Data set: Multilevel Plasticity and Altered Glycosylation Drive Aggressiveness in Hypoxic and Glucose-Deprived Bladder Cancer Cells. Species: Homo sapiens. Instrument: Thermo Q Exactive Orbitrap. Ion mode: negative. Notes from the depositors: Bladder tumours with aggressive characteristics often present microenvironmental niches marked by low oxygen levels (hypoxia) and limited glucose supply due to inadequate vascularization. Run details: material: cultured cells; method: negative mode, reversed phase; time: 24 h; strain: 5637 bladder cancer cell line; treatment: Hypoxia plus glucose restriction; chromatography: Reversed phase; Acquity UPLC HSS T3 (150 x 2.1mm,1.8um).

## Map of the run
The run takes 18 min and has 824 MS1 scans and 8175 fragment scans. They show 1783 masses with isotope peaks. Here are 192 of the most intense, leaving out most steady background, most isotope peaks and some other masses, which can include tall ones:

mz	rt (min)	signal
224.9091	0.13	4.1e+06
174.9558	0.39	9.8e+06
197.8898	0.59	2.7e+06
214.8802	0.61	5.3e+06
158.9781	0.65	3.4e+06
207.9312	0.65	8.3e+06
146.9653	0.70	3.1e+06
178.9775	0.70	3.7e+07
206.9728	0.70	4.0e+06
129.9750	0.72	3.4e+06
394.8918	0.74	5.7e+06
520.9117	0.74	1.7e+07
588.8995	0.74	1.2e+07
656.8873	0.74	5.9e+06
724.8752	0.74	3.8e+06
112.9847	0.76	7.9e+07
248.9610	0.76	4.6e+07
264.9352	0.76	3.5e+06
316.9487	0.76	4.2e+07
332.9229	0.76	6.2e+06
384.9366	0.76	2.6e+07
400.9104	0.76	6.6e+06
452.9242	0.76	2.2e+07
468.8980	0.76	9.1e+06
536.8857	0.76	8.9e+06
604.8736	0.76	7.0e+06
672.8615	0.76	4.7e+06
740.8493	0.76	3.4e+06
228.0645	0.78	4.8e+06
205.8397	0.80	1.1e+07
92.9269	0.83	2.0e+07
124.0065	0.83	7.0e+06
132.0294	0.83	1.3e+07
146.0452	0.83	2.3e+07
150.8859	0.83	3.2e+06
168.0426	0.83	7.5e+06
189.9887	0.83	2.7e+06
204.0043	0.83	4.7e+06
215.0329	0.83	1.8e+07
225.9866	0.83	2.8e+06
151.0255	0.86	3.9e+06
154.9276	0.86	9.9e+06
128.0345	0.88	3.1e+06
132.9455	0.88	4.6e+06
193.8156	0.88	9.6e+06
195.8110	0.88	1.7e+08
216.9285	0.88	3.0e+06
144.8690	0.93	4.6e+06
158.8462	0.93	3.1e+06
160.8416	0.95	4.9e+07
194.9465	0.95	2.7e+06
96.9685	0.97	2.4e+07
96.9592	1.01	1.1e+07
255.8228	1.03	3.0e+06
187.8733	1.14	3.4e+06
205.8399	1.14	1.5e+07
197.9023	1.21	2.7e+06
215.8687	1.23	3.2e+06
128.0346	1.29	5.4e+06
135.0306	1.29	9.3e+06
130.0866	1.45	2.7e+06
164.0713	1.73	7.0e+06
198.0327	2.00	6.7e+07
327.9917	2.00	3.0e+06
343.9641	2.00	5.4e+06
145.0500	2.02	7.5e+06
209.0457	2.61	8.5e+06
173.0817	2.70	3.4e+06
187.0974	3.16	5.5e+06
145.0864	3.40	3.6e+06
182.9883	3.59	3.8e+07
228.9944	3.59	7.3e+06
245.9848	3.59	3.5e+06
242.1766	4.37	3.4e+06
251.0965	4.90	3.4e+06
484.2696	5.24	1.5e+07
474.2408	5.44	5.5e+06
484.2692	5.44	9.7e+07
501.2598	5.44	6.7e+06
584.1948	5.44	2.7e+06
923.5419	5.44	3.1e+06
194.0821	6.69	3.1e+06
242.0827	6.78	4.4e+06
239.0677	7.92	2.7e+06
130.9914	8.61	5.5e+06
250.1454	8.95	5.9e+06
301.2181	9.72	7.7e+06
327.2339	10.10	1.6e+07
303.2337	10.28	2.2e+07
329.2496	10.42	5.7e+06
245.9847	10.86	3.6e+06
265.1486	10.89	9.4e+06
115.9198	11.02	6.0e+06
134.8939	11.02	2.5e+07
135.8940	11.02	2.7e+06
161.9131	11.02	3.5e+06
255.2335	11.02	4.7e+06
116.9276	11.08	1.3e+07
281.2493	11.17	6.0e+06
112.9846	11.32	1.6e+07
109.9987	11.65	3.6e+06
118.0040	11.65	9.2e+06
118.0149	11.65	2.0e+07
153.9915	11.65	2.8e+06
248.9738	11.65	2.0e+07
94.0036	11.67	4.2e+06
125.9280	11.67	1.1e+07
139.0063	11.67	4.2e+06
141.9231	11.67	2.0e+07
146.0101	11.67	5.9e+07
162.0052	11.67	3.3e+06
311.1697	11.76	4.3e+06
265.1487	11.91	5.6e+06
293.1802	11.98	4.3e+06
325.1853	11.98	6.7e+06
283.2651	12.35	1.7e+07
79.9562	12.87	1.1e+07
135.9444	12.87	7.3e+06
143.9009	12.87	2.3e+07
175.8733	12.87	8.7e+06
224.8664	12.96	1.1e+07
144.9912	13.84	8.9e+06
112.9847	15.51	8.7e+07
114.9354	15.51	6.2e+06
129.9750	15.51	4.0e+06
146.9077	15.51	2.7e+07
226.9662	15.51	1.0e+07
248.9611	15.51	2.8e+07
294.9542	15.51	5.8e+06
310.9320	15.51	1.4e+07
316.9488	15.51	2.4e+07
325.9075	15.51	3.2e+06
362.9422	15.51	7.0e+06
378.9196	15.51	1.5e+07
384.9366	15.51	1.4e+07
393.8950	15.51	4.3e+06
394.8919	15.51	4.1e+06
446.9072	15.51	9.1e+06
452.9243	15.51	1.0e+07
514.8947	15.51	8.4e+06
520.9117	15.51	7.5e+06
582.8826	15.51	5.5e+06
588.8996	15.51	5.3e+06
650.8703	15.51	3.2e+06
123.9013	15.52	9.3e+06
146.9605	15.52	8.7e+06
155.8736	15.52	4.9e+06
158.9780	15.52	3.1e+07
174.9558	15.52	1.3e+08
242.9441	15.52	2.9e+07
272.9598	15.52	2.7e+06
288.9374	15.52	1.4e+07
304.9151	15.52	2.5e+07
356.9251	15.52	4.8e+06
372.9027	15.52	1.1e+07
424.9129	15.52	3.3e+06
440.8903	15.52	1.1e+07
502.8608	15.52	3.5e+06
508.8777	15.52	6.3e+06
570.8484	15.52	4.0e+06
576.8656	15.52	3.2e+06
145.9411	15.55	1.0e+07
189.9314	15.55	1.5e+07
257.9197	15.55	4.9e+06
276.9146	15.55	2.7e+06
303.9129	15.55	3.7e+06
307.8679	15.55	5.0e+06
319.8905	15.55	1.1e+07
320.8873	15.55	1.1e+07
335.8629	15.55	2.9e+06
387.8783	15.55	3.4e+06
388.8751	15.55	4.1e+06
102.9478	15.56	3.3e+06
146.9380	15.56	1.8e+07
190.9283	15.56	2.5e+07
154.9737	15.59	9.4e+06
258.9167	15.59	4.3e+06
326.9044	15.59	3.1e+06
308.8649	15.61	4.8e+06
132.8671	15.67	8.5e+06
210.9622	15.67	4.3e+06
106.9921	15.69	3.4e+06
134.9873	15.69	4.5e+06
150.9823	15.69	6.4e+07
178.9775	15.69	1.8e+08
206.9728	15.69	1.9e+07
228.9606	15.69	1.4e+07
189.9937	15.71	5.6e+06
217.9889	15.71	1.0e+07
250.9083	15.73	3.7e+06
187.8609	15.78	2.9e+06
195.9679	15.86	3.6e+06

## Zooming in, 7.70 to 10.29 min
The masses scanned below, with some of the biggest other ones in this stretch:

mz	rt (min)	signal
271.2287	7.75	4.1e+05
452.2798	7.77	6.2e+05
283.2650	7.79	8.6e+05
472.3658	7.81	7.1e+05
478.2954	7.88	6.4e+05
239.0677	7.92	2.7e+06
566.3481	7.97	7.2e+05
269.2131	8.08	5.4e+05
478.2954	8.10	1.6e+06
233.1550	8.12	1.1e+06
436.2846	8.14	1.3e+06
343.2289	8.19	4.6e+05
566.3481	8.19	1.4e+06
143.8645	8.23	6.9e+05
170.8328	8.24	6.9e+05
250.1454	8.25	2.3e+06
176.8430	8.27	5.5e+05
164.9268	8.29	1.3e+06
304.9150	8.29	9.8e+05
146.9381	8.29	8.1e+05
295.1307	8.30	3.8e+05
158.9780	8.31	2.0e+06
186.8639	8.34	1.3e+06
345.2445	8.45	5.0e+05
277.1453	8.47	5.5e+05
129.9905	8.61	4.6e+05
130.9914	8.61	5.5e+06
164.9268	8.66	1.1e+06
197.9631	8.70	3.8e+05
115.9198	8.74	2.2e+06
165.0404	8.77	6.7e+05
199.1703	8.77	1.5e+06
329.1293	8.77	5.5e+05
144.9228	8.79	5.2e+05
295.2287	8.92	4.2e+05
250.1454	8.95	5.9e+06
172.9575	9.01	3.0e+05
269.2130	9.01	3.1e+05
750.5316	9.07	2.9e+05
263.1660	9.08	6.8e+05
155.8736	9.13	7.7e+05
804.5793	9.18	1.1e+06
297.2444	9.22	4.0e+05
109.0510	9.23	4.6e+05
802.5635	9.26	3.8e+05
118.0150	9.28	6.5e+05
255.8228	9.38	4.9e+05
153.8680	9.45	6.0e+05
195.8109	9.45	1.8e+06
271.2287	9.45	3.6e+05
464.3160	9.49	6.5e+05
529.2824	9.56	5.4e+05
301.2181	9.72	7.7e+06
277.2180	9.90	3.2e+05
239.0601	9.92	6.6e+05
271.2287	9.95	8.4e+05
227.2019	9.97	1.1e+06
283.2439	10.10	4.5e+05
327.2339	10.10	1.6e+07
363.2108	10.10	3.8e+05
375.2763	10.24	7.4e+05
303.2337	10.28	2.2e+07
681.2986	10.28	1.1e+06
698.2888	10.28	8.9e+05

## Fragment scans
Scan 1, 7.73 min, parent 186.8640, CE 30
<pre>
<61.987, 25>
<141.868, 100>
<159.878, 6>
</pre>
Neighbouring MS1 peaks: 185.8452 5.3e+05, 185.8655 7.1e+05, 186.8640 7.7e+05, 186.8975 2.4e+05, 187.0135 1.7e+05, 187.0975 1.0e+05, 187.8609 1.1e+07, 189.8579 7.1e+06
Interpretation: Reads as inorganic or metal-containing ion. Confidence 0.80.

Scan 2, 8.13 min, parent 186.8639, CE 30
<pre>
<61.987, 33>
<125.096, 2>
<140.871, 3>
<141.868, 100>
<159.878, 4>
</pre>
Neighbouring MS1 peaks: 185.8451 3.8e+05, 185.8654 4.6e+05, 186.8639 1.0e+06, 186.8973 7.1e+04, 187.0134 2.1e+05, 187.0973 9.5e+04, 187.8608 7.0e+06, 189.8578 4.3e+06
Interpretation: Reads as inorganic or metal-containing ion. Confidence 0.80.

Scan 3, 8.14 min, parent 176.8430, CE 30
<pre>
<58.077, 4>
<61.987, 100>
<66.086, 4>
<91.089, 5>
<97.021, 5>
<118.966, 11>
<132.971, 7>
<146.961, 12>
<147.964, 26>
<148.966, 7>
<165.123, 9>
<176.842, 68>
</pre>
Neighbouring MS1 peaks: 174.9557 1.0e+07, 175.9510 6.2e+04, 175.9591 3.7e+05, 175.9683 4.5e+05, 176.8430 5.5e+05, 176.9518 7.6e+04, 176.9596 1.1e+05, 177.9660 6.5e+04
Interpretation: Reads as inorganic or metal-containing ion. Confidence 0.80.

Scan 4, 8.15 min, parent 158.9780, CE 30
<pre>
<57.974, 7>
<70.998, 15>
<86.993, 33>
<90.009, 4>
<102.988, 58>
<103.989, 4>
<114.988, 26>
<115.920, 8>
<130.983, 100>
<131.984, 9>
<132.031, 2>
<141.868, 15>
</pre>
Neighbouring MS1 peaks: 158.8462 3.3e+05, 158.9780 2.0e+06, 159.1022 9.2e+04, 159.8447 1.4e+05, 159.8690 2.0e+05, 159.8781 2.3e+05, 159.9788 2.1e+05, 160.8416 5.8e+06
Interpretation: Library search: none. No confident formula. Mass differences fit CO to 130.983, CO2 to 114.988.

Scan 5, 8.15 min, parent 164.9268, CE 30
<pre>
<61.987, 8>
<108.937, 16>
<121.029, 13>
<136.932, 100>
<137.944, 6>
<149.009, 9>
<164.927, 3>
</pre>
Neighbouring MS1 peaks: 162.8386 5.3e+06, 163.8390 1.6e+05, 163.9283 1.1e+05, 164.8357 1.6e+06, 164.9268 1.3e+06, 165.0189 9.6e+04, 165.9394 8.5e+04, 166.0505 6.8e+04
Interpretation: Reads as inorganic or metal-containing ion. Confidence 0.80. The spectrum may be mixed.

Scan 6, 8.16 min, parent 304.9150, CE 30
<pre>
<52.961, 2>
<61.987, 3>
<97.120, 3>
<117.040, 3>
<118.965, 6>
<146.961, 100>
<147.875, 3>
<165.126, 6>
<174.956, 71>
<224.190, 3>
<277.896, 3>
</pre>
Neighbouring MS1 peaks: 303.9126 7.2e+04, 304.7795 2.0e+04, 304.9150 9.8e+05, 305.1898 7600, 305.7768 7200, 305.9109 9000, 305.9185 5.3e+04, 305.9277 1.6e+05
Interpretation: Reads as inorganic or metal-containing ion. Confidence 0.80.

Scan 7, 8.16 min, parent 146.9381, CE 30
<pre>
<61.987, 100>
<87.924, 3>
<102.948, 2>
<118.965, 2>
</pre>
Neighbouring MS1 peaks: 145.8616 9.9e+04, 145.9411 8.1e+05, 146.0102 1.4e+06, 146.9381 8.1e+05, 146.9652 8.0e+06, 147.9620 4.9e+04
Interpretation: Reads as inorganic or metal-containing ion. This scan alone may not settle the call. Confidence 0.76. The spectrum may be mixed.

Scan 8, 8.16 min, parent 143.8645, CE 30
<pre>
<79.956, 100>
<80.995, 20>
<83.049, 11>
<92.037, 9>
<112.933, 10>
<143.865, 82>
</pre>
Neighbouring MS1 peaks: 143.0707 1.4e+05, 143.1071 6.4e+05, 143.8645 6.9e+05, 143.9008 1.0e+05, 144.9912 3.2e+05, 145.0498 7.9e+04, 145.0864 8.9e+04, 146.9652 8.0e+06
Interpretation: Reads as inorganic or metal-containing ion. This scan alone may not settle the call. Confidence 0.78. The spectrum may be mixed.

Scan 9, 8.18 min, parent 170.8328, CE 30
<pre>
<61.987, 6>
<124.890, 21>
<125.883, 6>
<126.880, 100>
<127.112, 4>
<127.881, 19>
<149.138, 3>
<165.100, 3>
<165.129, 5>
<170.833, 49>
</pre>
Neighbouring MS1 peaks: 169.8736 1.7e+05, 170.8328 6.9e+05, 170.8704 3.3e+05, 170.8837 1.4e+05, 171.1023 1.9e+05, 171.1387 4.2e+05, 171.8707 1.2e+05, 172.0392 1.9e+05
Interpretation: Reads as inorganic or metal-containing ion. Confidence 0.80. The spectrum may be mixed.

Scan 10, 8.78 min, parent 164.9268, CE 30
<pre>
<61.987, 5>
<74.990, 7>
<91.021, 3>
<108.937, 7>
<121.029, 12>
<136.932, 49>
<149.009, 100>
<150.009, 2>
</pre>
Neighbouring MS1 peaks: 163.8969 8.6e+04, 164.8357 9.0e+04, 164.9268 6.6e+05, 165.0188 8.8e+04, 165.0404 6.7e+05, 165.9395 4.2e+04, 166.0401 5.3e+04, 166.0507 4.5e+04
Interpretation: Reads as inorganic or metal-containing ion. This scan alone may not settle the call. Confidence 0.78. The spectrum may be mixed.

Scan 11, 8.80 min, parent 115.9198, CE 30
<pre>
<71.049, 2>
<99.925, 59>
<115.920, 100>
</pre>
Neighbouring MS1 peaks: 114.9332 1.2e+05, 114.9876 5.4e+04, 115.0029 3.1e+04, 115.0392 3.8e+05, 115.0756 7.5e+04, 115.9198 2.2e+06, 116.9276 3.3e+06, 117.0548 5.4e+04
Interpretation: Reads as inorganic or metal-containing ion. This scan alone may not settle the call. Confidence 0.78.

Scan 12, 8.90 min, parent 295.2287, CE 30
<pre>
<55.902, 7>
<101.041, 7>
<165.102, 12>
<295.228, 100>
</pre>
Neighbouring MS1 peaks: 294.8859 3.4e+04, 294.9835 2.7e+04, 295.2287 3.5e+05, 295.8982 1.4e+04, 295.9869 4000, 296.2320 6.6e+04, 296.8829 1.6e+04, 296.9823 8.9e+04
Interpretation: Ion formula probably C18H31O3-. This scan alone may not settle the call.

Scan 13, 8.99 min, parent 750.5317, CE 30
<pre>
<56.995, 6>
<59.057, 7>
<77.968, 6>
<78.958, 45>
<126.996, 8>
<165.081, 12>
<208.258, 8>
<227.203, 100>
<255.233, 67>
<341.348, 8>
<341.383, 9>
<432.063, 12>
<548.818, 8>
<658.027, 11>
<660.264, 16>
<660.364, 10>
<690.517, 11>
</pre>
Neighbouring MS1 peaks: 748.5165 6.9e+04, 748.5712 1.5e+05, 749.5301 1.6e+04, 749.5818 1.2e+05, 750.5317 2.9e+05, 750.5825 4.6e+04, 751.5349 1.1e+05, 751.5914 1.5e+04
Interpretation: Likely formula C38H76NO8P ([M+HCOO]-, ion C39H77NO10P-). This scan alone may not settle the call. Confidence 0.89.
Peak formulas, by exact mass:
- 165.081 = C9H11NO2-•
- 227.203 = C14H27O2-
- 255.233 = C16H31O2-

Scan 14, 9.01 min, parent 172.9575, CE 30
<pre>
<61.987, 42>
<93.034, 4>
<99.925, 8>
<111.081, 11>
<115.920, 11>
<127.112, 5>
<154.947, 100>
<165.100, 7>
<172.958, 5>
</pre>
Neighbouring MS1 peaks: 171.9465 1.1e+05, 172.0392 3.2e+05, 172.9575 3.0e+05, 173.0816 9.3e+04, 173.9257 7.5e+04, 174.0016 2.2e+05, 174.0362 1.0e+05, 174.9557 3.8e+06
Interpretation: Reads as inorganic or metal-containing ion. Confidence 0.80.

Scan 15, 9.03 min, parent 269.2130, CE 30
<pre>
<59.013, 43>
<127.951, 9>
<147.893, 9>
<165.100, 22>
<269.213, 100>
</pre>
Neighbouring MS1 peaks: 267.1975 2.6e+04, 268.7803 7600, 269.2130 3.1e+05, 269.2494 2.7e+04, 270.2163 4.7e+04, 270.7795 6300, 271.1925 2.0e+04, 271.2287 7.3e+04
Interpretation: Ion formula probably C16H29O3-. This scan alone may not settle the call.

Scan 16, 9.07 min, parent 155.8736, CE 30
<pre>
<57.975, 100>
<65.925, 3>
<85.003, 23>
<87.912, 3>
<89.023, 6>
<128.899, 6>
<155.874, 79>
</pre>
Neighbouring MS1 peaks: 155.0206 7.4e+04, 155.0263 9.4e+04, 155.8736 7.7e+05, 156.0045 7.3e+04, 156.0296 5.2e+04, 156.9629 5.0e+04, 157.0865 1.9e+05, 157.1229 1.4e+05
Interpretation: Reads as inorganic or metal-containing ion. Confidence 0.80.

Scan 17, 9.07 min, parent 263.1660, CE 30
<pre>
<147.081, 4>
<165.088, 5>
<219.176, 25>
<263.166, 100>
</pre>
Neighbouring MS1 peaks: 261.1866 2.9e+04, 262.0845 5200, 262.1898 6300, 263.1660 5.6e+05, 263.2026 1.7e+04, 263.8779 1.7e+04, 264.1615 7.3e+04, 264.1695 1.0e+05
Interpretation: Ion formula probably C16H23O3-. This scan alone may not settle the call. Confidence 0.86.
Peak formulas, by exact mass:
- 219.176 = C15H23O-
- 263.166 = C16H23O3- precursor

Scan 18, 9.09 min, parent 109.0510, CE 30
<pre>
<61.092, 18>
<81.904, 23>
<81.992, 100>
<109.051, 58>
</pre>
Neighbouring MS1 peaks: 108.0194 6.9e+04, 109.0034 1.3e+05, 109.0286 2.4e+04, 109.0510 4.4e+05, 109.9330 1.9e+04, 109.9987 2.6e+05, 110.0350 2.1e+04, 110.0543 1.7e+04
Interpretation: Ion formula probably C3H9O4-. This scan alone may not settle the call. Much of the strong signal is not assigned to this ion.

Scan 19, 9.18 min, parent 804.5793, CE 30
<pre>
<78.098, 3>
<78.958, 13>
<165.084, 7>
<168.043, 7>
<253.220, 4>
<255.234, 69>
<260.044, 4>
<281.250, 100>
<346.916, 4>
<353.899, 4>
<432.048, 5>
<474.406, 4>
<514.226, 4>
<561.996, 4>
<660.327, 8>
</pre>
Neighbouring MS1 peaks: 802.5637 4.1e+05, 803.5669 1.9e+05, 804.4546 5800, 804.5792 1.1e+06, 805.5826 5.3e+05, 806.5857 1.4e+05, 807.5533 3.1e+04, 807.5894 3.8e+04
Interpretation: Probably PC 34:1, C42H82NO8P, as [M+HCOO]-. This scan alone may not settle the call. Confidence 0.81.
Peak formulas, by exact mass:
- 255.234 = C16H31O2-
- 281.250 = C18H33O2-

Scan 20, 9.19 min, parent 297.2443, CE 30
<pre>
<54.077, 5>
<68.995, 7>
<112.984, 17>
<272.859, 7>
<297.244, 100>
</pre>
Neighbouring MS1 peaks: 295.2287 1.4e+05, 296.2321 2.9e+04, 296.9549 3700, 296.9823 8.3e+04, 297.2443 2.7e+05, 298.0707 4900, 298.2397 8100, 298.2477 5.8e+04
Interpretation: Ion formula probably C18H33O3-.

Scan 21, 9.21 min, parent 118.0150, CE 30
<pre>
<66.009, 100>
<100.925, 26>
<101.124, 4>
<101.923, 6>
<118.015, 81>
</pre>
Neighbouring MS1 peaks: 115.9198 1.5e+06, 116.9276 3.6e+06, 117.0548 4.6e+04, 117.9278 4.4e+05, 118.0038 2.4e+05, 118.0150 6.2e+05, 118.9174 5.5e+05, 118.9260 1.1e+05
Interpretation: Composition C3H4NO4-; not identified further. This scan alone may not settle the call. The spectrum may be mixed.

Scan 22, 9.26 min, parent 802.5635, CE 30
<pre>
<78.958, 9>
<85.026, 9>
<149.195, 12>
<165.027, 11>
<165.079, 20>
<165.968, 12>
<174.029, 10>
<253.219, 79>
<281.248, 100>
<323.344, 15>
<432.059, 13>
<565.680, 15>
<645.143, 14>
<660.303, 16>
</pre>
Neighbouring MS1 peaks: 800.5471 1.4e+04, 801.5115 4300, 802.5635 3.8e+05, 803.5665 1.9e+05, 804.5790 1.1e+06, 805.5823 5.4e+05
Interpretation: Composition C43H81NO10P-; not identified further. This scan alone may not settle the call. Confidence 0.92.
Peak formulas, by exact mass:
- 253.219 = C16H29O2-
- 281.248 = C18H33O2-

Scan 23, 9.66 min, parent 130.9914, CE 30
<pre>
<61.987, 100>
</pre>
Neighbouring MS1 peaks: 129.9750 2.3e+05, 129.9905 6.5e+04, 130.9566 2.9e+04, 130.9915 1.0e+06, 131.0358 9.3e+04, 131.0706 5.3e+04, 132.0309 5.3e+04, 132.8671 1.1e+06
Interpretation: Reads as inorganic or metal-containing ion. This scan alone may not settle the call. Confidence 0.72.

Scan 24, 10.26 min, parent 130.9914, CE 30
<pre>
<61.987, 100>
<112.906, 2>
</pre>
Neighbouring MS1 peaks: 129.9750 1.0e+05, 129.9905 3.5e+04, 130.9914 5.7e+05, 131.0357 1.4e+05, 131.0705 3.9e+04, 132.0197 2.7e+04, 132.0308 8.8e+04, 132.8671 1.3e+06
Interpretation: Reads as inorganic or metal-containing ion. This scan alone may not settle the call. Confidence 0.75.

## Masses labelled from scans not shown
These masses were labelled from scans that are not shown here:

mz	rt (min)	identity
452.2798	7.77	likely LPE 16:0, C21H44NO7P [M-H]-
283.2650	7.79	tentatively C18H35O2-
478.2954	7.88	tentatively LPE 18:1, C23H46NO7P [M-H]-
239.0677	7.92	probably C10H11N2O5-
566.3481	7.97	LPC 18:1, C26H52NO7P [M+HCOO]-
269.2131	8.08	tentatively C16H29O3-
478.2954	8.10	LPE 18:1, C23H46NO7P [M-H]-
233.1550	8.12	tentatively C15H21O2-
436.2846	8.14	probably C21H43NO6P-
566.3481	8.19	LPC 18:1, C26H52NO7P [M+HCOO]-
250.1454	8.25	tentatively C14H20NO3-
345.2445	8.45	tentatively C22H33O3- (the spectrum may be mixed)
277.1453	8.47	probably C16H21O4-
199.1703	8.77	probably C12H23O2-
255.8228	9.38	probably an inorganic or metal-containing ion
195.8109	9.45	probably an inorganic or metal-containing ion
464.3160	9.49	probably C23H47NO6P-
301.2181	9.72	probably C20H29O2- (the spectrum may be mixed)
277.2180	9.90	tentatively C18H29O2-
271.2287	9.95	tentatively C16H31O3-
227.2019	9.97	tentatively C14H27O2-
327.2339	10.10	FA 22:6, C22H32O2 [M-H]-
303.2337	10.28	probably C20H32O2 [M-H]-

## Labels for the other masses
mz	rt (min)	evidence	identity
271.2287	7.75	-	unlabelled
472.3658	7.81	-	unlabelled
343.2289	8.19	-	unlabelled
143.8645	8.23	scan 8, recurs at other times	probably an inorganic or metal-containing ion (perhaps background, or a peak's tail)
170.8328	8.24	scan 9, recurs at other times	probably an inorganic or metal-containing ion (perhaps background, or a peak's tail)
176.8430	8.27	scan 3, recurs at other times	probably an inorganic or metal-containing ion (perhaps background, or a peak's tail)
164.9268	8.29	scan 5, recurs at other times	probably an inorganic or metal-containing ion (perhaps background, or a peak's tail)
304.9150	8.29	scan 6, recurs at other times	probably an inorganic or metal-containing ion (perhaps background, or a peak's tail)
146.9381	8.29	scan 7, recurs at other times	probably an inorganic or metal-containing ion (perhaps background, or a peak's tail)
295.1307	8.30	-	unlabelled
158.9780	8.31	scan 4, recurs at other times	unlabelled (perhaps background, or a peak's tail)
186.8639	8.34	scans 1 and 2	probably an inorganic or metal-containing ion
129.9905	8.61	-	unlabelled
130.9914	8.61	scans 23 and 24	probably an inorganic or metal-containing ion
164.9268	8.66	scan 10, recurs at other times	probably an inorganic or metal-containing ion (perhaps background, or a peak's tail)
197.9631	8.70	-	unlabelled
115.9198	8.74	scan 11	probably an inorganic or metal-containing ion
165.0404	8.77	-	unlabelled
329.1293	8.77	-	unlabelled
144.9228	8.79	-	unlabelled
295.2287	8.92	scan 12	tentatively C18H31O3-
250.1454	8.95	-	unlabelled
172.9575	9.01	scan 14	probably an inorganic or metal-containing ion
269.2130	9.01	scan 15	tentatively C16H29O3-
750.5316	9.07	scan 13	probably C38H76NO8P [M+HCOO]-
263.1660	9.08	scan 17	tentatively C16H23O3-
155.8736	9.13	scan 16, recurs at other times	probably an inorganic or metal-containing ion (perhaps background, or a peak's tail)
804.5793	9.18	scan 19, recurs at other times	likely PC 34:1, C42H82NO8P [M+HCOO]- (perhaps background, or a peak's tail)
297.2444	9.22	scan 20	tentatively C18H33O3-
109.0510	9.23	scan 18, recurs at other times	tentatively C3H9O4- (the spectrum may be mixed) (perhaps background, or a peak's tail)
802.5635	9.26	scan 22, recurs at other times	probably C43H81NO10P- (perhaps background, or a peak's tail)
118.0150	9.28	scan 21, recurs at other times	probably C3H4NO4- (the spectrum may be mixed) (perhaps background, or a peak's tail)
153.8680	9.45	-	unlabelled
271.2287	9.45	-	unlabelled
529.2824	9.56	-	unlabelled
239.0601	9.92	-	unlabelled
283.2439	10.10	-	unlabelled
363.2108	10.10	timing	probably [M+Cl]- of the molecule that gives 327.2339 (FA 22:6)
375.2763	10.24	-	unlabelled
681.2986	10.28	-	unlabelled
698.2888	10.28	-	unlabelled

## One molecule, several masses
- At 10.10 min, 2 masses probably come from one molecule, FA 22:6 (C22H32O2): 327.2339 [M-H]- and 363.2108 [M+Cl]-.